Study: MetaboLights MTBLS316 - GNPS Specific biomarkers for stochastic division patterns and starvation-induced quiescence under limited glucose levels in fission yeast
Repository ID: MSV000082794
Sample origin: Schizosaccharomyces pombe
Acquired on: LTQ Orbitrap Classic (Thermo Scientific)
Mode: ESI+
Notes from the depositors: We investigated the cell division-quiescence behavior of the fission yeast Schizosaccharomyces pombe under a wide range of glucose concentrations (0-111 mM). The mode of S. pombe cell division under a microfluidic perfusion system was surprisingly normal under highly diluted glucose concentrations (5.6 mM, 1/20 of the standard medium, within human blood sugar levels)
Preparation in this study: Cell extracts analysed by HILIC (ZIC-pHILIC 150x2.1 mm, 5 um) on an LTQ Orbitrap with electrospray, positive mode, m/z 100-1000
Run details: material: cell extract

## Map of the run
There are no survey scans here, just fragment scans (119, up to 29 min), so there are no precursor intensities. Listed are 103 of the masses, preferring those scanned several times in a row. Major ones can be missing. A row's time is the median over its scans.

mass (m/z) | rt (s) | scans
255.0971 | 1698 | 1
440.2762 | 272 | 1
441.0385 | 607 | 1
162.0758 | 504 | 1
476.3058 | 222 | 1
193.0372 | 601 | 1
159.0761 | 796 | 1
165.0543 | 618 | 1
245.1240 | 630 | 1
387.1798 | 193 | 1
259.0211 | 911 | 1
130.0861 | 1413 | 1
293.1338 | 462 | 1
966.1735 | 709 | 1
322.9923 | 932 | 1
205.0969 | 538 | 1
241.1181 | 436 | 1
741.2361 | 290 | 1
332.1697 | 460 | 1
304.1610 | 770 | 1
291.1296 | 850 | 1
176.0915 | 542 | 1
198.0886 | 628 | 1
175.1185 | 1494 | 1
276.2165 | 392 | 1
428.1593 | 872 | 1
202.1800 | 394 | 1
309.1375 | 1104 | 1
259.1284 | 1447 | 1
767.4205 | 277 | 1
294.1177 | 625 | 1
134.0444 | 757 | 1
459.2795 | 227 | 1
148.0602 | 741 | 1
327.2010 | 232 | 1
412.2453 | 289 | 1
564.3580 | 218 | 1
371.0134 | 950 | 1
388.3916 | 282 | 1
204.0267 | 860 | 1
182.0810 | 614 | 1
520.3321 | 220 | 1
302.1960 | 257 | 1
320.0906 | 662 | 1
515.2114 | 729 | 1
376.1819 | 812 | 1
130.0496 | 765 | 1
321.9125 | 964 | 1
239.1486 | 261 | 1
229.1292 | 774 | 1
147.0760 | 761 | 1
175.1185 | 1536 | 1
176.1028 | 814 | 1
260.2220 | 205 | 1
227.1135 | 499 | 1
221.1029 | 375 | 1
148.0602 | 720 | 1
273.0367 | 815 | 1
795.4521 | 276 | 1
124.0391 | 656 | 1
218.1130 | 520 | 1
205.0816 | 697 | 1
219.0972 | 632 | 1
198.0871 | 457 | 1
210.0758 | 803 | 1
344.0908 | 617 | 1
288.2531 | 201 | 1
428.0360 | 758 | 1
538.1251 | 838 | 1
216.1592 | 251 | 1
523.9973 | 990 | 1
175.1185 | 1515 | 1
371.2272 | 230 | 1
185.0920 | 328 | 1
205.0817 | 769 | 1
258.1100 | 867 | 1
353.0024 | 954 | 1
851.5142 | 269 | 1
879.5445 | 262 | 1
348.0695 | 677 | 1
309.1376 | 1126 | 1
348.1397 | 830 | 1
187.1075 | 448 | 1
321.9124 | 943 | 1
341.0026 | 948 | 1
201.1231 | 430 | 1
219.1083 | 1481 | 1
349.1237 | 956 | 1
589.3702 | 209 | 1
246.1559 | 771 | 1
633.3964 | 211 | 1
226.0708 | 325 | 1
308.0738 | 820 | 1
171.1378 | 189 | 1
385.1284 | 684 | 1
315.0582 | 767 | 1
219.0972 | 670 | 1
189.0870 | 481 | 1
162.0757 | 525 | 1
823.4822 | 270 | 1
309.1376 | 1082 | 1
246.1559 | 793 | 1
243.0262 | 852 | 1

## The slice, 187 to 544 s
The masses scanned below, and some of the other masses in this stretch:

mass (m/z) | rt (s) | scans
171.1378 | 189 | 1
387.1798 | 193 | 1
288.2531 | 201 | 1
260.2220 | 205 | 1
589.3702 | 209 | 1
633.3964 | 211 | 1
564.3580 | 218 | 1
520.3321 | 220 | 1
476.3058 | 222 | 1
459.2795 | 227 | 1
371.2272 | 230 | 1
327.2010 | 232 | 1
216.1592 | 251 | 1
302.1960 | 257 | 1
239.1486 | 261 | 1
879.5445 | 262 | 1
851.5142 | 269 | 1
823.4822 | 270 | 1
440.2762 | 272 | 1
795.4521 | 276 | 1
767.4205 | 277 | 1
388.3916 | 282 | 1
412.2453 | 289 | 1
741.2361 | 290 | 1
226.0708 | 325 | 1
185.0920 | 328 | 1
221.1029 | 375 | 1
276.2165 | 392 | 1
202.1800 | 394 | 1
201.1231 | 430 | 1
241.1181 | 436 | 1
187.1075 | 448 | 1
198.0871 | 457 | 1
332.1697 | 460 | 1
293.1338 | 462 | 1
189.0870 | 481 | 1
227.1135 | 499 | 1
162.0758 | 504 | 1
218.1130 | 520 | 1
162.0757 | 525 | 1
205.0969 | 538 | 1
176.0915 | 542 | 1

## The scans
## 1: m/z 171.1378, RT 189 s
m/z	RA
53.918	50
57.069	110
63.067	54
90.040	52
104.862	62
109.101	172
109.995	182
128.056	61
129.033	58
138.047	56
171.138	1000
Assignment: Tentative composition C10H19O2+.

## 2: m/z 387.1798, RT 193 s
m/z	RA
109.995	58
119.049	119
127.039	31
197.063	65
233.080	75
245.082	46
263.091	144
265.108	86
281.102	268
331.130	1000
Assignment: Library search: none. Candidate ion formulas, none certain: C22H27O6+ 0.84. Assuming C22H27O6+: fragment formulas: 281.102 C14H17O6+, 265.108 C14H17O5+, 263.091 C14H15O5+, 245.082 C14H13O4+, 233.080 C13H13O4+, 119.049 C8H7O+.

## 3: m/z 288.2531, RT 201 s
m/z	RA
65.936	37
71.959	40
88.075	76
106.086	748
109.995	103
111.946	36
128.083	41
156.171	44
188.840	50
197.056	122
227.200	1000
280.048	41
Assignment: Tentatively Lauryl diethanolamide, CCCCCCCCCCCC(=O)N(CCO)CCO or a related isomer (C16H33NO3, [M+H]+). Likely class: Fatty Acyls.
Assigned peaks: 227.200: C14H27O2+ loss of C2H7NO; 106.086: C4H12NO2+; 88.075: C4H10NO+

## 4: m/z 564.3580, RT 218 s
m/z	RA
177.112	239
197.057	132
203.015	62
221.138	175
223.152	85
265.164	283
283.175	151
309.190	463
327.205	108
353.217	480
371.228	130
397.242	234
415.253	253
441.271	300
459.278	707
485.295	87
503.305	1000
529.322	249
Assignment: Tentatively dodecaethylene glycol, OCCOCCOCCOCCOCCOCCOCCOCCOCCOCCOCCOCCO (C24H50O13, [M+NH4]+). Likely class: Organooxygen compounds.
Chance of each structure for C24H50O13 [M+NH4]+: dodecaethylene glycol, OCCOCCOCCOCCOCCOCCOCCOCCOCCOCCOCCOCCO: 0.66; something else: 0.34
Assigned peaks: 529.322: C24H49O12+ loss of H2O + NH3; 503.305: C22H47O12+ loss of C2H7NO; 485.295: C22H45O11+; 459.278: C20H43O11+; 415.253: C18H39O10+; 371.228: C16H35O9+; 309.190: C14H29O7+; 283.175: C12H27O7+; 265.164: C12H25O6+; 221.138: C10H21O5+; 177.112: C8H17O4+

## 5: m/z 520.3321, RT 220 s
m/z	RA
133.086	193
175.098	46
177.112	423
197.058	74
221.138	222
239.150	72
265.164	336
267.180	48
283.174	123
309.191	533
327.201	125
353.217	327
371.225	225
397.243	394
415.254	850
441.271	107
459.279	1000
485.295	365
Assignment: Tentatively undecaethylene glycol, OCCOCCOCCOCCOCCOCCOCCOCCOCCOCCOCCO (C22H46O12, [M+NH4]+). Likely class: Organooxygen compounds.
Chance of each structure for C22H46O12 [M+NH4]+: undecaethylene glycol, OCCOCCOCCOCCOCCOCCOCCOCCOCCOCCOCCO: 0.65; something else: 0.35
Assigned peaks: 485.295: C22H45O11+ loss of H2O + NH3; 459.279: C20H43O11+ loss of C2H7NO; 415.254: C18H39O10+; 371.225: C16H35O9+; 327.201: C14H31O8+; 283.174: C12H27O7+; 267.180: C12H27O6+; 265.164: C12H25O6+; 221.138: C10H21O5+; 177.112: C8H17O4+; 133.086: C6H13O3+

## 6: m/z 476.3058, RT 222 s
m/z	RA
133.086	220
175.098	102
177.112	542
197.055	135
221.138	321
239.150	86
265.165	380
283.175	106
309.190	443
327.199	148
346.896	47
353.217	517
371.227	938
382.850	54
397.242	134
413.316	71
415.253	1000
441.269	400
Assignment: Tentatively decaethylene glycol, OCCOCCOCCOCCOCCOCCOCCOCCOCCOCCO (C20H42O11, [M+NH4]+). Likely class: Organooxygen compounds.
Chance of each structure for C20H42O11 [M+NH4]+: decaethylene glycol, OCCOCCOCCOCCOCCOCCOCCOCCOCCOCCO: 0.52; CC(O)OCCOCCOCCOCCOCCOCCOCCOCCOCCO (in silico): 0.05; something else: 0.43
Assigned peaks: 441.269: C20H41O10+ loss of H2O + NH3; 415.253: C18H39O10+ loss of C2H7NO; 397.242: C18H37O9+; 371.227: C16H35O9+; 327.199: C14H31O8+; 283.175: C12H27O7+; 239.150: C10H23O6+; 221.138: C10H21O5+; 177.112: C8H17O4+; 175.098: C11H13NO+•; 133.086: C6H13O3+

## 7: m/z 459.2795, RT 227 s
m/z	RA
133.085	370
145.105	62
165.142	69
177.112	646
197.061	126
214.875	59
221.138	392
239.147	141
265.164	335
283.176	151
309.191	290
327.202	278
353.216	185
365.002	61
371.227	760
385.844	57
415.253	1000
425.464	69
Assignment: Likely decaethylene glycol, OCCOCCOCCOCCOCCOCCOCCOCCOCCOCCO (C20H42O11, [M+H]+). Likely class: Organooxygen compounds.
Chance of each structure for C20H42O11 [M+H]+: decaethylene glycol, OCCOCCOCCOCCOCCOCCOCCOCCOCCOCCO: 0.71; something else: 0.29
Assigned peaks: 415.253: C18H39O10+ loss of C2H4O; 371.227: C16H35O9+ (*OCCOCCOCCOCCOCCOCCOCCOCCO); 353.216: C16H33O8+ (*CCOCCOCCOCCOCCOCCOCCOCCO); 327.202: C14H31O8+ (*OCCOCCOCCOCCOCCOCCOCCO); 309.191: C14H29O7+ (*CCOCCOCCOCCOCCOCCOCCO); 283.176: C12H27O7+ (*OCCOCCOCCOCCOCCOCCO); 265.164: C12H25O6+ (*CCOCCOCCOCCOCCOCCO); 239.147: C10H23O6+ (*OCCOCCOCCOCCOCCO); 221.138: C10H21O5+ (*CCOCCOCCOCCOCCO); 177.112: C8H17O4+ (*CCOCCOCCOCCO); 133.085: C6H13O3+ (*CCOCCOCCO)

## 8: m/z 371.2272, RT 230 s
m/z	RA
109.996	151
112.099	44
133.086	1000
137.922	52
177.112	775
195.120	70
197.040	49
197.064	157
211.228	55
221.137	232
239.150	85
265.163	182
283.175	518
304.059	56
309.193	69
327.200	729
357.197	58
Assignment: Likely Octaethylene glycol, OCCOCCOCCOCCOCCOCCOCCOCCO (C16H34O9, [M+H]+). Likely class: Organooxygen compounds.
Chance of each structure for C16H34O9 [M+H]+: Octaethylene glycol, OCCOCCOCCOCCOCCOCCOCCOCCO: 0.82; something else: 0.18
Assigned peaks: 327.200: C14H31O8+ loss of C2H4O; 283.175: C12H27O7+ (*OCCOCCOCCOCCOCCOCCO); 265.163: C12H25O6+ (*CCOCCOCCOCCOCCOCCO); 221.137: C10H21O5+ (*CCOCCOCCOCCOCCO); 177.112: C8H17O4+ (*CCOCCOCCOCCO); 133.086: C6H13O3+ (*CCOCCOCCO)

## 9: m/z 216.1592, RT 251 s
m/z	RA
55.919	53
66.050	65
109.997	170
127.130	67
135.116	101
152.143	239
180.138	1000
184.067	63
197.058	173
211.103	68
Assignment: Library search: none. Candidate ion formulas, none certain: C11H22NO3+ 0.29. Precursor loses 2 H2O to 180.138, CH2O2 + H2O to 152.143. Fragments with one fitting formula: 152.143 C10H18N+.

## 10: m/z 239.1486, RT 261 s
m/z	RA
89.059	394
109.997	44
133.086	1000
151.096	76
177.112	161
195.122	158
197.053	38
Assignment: Likely pentaethylene glycol, OCCOCCOCCOCCOCCO (C10H22O6, [M+H]+). Likely class: Organooxygen compounds.
Chance of each structure for C10H22O6 [M+H]+: pentaethylene glycol, OCCOCCOCCOCCOCCO: 0.88; something else: 0.12
Assigned peaks: 195.122: C8H19O5+ loss of C2H4O; 177.112: C8H17O4+ (*CCOCCOCCOCCO); 151.096: C6H15O4+ (*OCCOCCOCCO); 133.086: C6H13O3+ (*CCOCCOCCO); 89.059: C4H9O2+ (*CCOCCO)

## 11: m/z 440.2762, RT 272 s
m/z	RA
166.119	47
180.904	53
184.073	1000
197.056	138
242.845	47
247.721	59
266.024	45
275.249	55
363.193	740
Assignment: A weak lead: LPC 12:0, C20H42NO7P, [M+H]+.
Assigned peaks: 363.193: C17H32O6P+; 184.073: C5H15NO4P+

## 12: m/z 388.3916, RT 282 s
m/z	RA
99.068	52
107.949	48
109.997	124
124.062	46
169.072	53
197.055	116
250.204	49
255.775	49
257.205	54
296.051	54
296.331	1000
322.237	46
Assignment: Likely N-Benzyldimethylstearyl ammonium, CCCCCCCCCCCCCCCCCC[N+](C)(C)Cc1ccccc1 or a close isomer (C27H50N, [M]+). Likely class: Benzene and substituted derivatives. A better scan would help confirm this.
Chance of each structure for C27H50N [M]+: N-Benzyldimethylstearyl ammonium, CCCCCCCCCCCCCCCCCC[N+](C)(C)Cc1ccccc1: 0.29; something else: 0.71
Assigned peaks: 296.331: C20H42N+ loss of C7H8

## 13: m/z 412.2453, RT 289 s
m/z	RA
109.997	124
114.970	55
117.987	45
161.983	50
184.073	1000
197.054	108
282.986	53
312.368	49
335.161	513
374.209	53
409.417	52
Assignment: A weak lead: LPC 10:0, C18H38NO7P, [M+H]+.
Assigned peaks: 335.161: C15H28O6P+; 184.073: C5H15NO4P+

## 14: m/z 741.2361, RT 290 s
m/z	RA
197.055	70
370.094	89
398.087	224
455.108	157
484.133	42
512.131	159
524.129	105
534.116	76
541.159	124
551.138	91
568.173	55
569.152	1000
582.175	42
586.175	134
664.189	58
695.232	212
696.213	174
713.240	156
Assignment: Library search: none. Formula: undetermined. Precursor loses CO to 713.240, CH3NO to 696.213, CH2O2 to 695.232.

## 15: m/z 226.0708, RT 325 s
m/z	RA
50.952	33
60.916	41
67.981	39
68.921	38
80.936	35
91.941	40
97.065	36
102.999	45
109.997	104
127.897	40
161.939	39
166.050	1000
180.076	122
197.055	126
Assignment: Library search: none. Candidate ion formulas, none certain: C10H12NO5+ 0.78. If right, neutral C10H11NO5, [M+H]+. Precursor loses C2H4O2 to 166.050.

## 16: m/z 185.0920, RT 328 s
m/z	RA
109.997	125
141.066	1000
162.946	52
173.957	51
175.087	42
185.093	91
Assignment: Likely formula C8H12N2O3 ([M+H]+, ion C8H13N2O3+).
Assigned peaks: 185.093: C8H13N2O3+ (precursor); 141.066: C6H9N2O2+ loss of C2H4O

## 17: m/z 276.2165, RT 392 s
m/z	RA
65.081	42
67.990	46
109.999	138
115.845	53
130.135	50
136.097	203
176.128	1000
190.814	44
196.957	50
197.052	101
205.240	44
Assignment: Tentative composition C14H30NO4+.
Chance of each structure for C14H29NO4 [M+H]+: CC1(C)CC(O)CC(C)(C)N1CC(O)COCCO (in silico): 0.14; something else: 0.86
Assigned peaks: 176.128: C8H18NO3+; 136.097: C5H14NO3+

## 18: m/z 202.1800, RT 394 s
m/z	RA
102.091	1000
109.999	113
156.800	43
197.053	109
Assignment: Likely formula C11H23NO2 ([M+H]+, ion C11H24NO2+).
Chance of each structure for C11H23NO2 [M+H]+: 4-Hydroxy-1-(2-hydroxyethyl)-2,2,6,6-tetramethylpiperidine, CC1(C)CC(O)CC(C)(C)N1CCO: 0.14; something else: 0.86
Assigned peaks: 102.091: C5H12NO+

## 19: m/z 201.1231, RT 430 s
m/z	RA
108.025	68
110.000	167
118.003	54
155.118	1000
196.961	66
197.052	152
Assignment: Tentative composition C9H17N2O3+. Likely class: Carboxylic acids and derivatives.
Assigned peaks: 155.118: C8H15N2O+ loss of CH2O2

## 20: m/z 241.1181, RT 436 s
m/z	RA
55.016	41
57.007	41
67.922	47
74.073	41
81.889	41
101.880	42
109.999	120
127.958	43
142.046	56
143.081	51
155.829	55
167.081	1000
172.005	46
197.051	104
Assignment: Tentative composition C11H17N2O4+.
Assigned peaks: 167.081: C8H11N2O2+ loss of C3H6O2; 143.081: C6H11N2O2+ loss of C5H6O2

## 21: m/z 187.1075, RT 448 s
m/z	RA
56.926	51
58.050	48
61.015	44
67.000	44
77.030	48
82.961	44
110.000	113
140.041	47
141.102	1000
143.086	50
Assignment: Likely formula C8H14N2O3 ([M+H]+, ion C8H15N2O3+). Likely class: Carboxylic acids and derivatives.
Assigned peaks: 141.102: C7H13N2O+ loss of CH2O2

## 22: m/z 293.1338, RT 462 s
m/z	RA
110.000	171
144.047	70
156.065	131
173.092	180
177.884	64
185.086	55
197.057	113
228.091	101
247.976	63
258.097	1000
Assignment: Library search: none. Formula: undetermined. Precursor loses H2O + NH3 to 258.097. Fragments with one fitting formula: 156.065 C7H10NO3+.

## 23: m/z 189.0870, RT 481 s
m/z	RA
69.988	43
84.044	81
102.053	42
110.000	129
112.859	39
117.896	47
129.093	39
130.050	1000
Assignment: Tentative composition C7H13N2O4+. Likely class: Carboxylic acids and derivatives.
Chance of each structure for C7H12N2O4 [M+H]+: Aceglutamide, CC(=O)NC(CCC(N)=O)C(=O)O: 0.21; something else: 0.79
Assigned peaks: 130.050: C5H8NO3+ loss of C2H5NO; 84.044: C4H6NO+

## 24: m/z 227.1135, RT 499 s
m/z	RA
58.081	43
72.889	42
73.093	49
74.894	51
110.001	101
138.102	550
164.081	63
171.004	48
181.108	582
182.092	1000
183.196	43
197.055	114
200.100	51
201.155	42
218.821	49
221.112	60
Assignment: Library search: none. Candidate ion formulas, none certain: C9H15N4O3+ 0.61. If right, neutral C9H14N4O3, [M+H]+. Assuming C9H15N4O3+: peaks explained: 182.092 C8H12N3O2+, 181.108 C8H13N4O+, 164.081 C8H10N3O+, 138.102 C7H12N3+. Precursor loses CH3NO to 182.092, CH2O2 to 181.108.

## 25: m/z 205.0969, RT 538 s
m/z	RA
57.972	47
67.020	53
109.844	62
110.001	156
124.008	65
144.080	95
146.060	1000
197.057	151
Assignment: Likely formula C11H12N2O2 ([M+H]+, ion C11H13N2O2+).
Assigned peaks: 146.060: C9H8NO+ loss of C2H5NO; 144.080: C10H10N+ loss of CH3NO2

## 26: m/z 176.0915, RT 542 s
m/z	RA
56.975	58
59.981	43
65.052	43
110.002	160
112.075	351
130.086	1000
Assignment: Likely formula C7H13NO4 ([M+H]+, ion C7H14NO4+). Likely class: Carboxylic acids and derivatives.
Assigned peaks: 130.086: C6H12NO2+ loss of CH2O2; 112.075: C6H10NO+ loss of CH2O2 + H2O

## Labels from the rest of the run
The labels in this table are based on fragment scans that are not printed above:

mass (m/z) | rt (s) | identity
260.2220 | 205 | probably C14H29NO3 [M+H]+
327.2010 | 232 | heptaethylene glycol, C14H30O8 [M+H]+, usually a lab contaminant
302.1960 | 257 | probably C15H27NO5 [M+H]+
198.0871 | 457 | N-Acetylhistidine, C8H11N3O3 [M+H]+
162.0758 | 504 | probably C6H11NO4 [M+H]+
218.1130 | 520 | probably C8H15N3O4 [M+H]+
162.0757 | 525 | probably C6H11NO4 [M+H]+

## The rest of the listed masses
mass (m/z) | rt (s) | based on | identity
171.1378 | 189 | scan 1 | tentatively C10H19O2+
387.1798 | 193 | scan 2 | unknown
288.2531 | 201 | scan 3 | tentatively Lauryl diethanolamide or an isomer, C16H33NO3 [M+H]+, usually a lab contaminant
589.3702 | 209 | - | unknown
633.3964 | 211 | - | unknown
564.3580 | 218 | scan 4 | tentatively dodecaethylene glycol, C24H50O13 [M+NH4]+, usually a lab contaminant
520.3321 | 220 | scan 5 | tentatively undecaethylene glycol, C22H46O12 [M+NH4]+, usually a lab contaminant
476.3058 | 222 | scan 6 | tentatively decaethylene glycol, C20H42O11 [M+NH4]+, usually a lab contaminant
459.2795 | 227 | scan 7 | likely decaethylene glycol, C20H42O11 [M+H]+, usually a lab contaminant
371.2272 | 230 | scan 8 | likely Octaethylene glycol, C16H34O9 [M+H]+, usually a lab contaminant
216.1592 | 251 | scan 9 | unknown
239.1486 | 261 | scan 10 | likely pentaethylene glycol, C10H22O6 [M+H]+, usually a lab contaminant
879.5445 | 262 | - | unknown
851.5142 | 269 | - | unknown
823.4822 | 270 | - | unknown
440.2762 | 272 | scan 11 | tentatively LPC 12:0, C20H42NO7P [M+H]+, often an added standard
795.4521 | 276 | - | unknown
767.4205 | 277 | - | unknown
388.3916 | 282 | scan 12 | likely N-Benzyldimethylstearyl ammonium or an isomer, C27H50N [M]+, usually a lab contaminant
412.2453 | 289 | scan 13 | tentatively LPC 10:0, C18H38NO7P [M+H]+
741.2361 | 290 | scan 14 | unknown
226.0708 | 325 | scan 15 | unknown
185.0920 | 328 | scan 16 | probably C8H12N2O3 [M+H]+
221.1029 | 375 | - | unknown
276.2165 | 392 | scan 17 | tentatively C14H30NO4+
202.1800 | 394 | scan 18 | probably C11H23NO2 [M+H]+
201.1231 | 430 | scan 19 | tentatively C9H17N2O3+
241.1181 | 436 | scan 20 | tentatively C11H17N2O4+
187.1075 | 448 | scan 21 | probably C8H14N2O3 [M+H]+
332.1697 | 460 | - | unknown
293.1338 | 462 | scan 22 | unknown
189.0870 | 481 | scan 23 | tentatively C7H13N2O4+
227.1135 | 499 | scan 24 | unknown
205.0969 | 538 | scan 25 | probably C11H12N2O2 [M+H]+
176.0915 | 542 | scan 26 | probably C7H13NO4 [M+H]+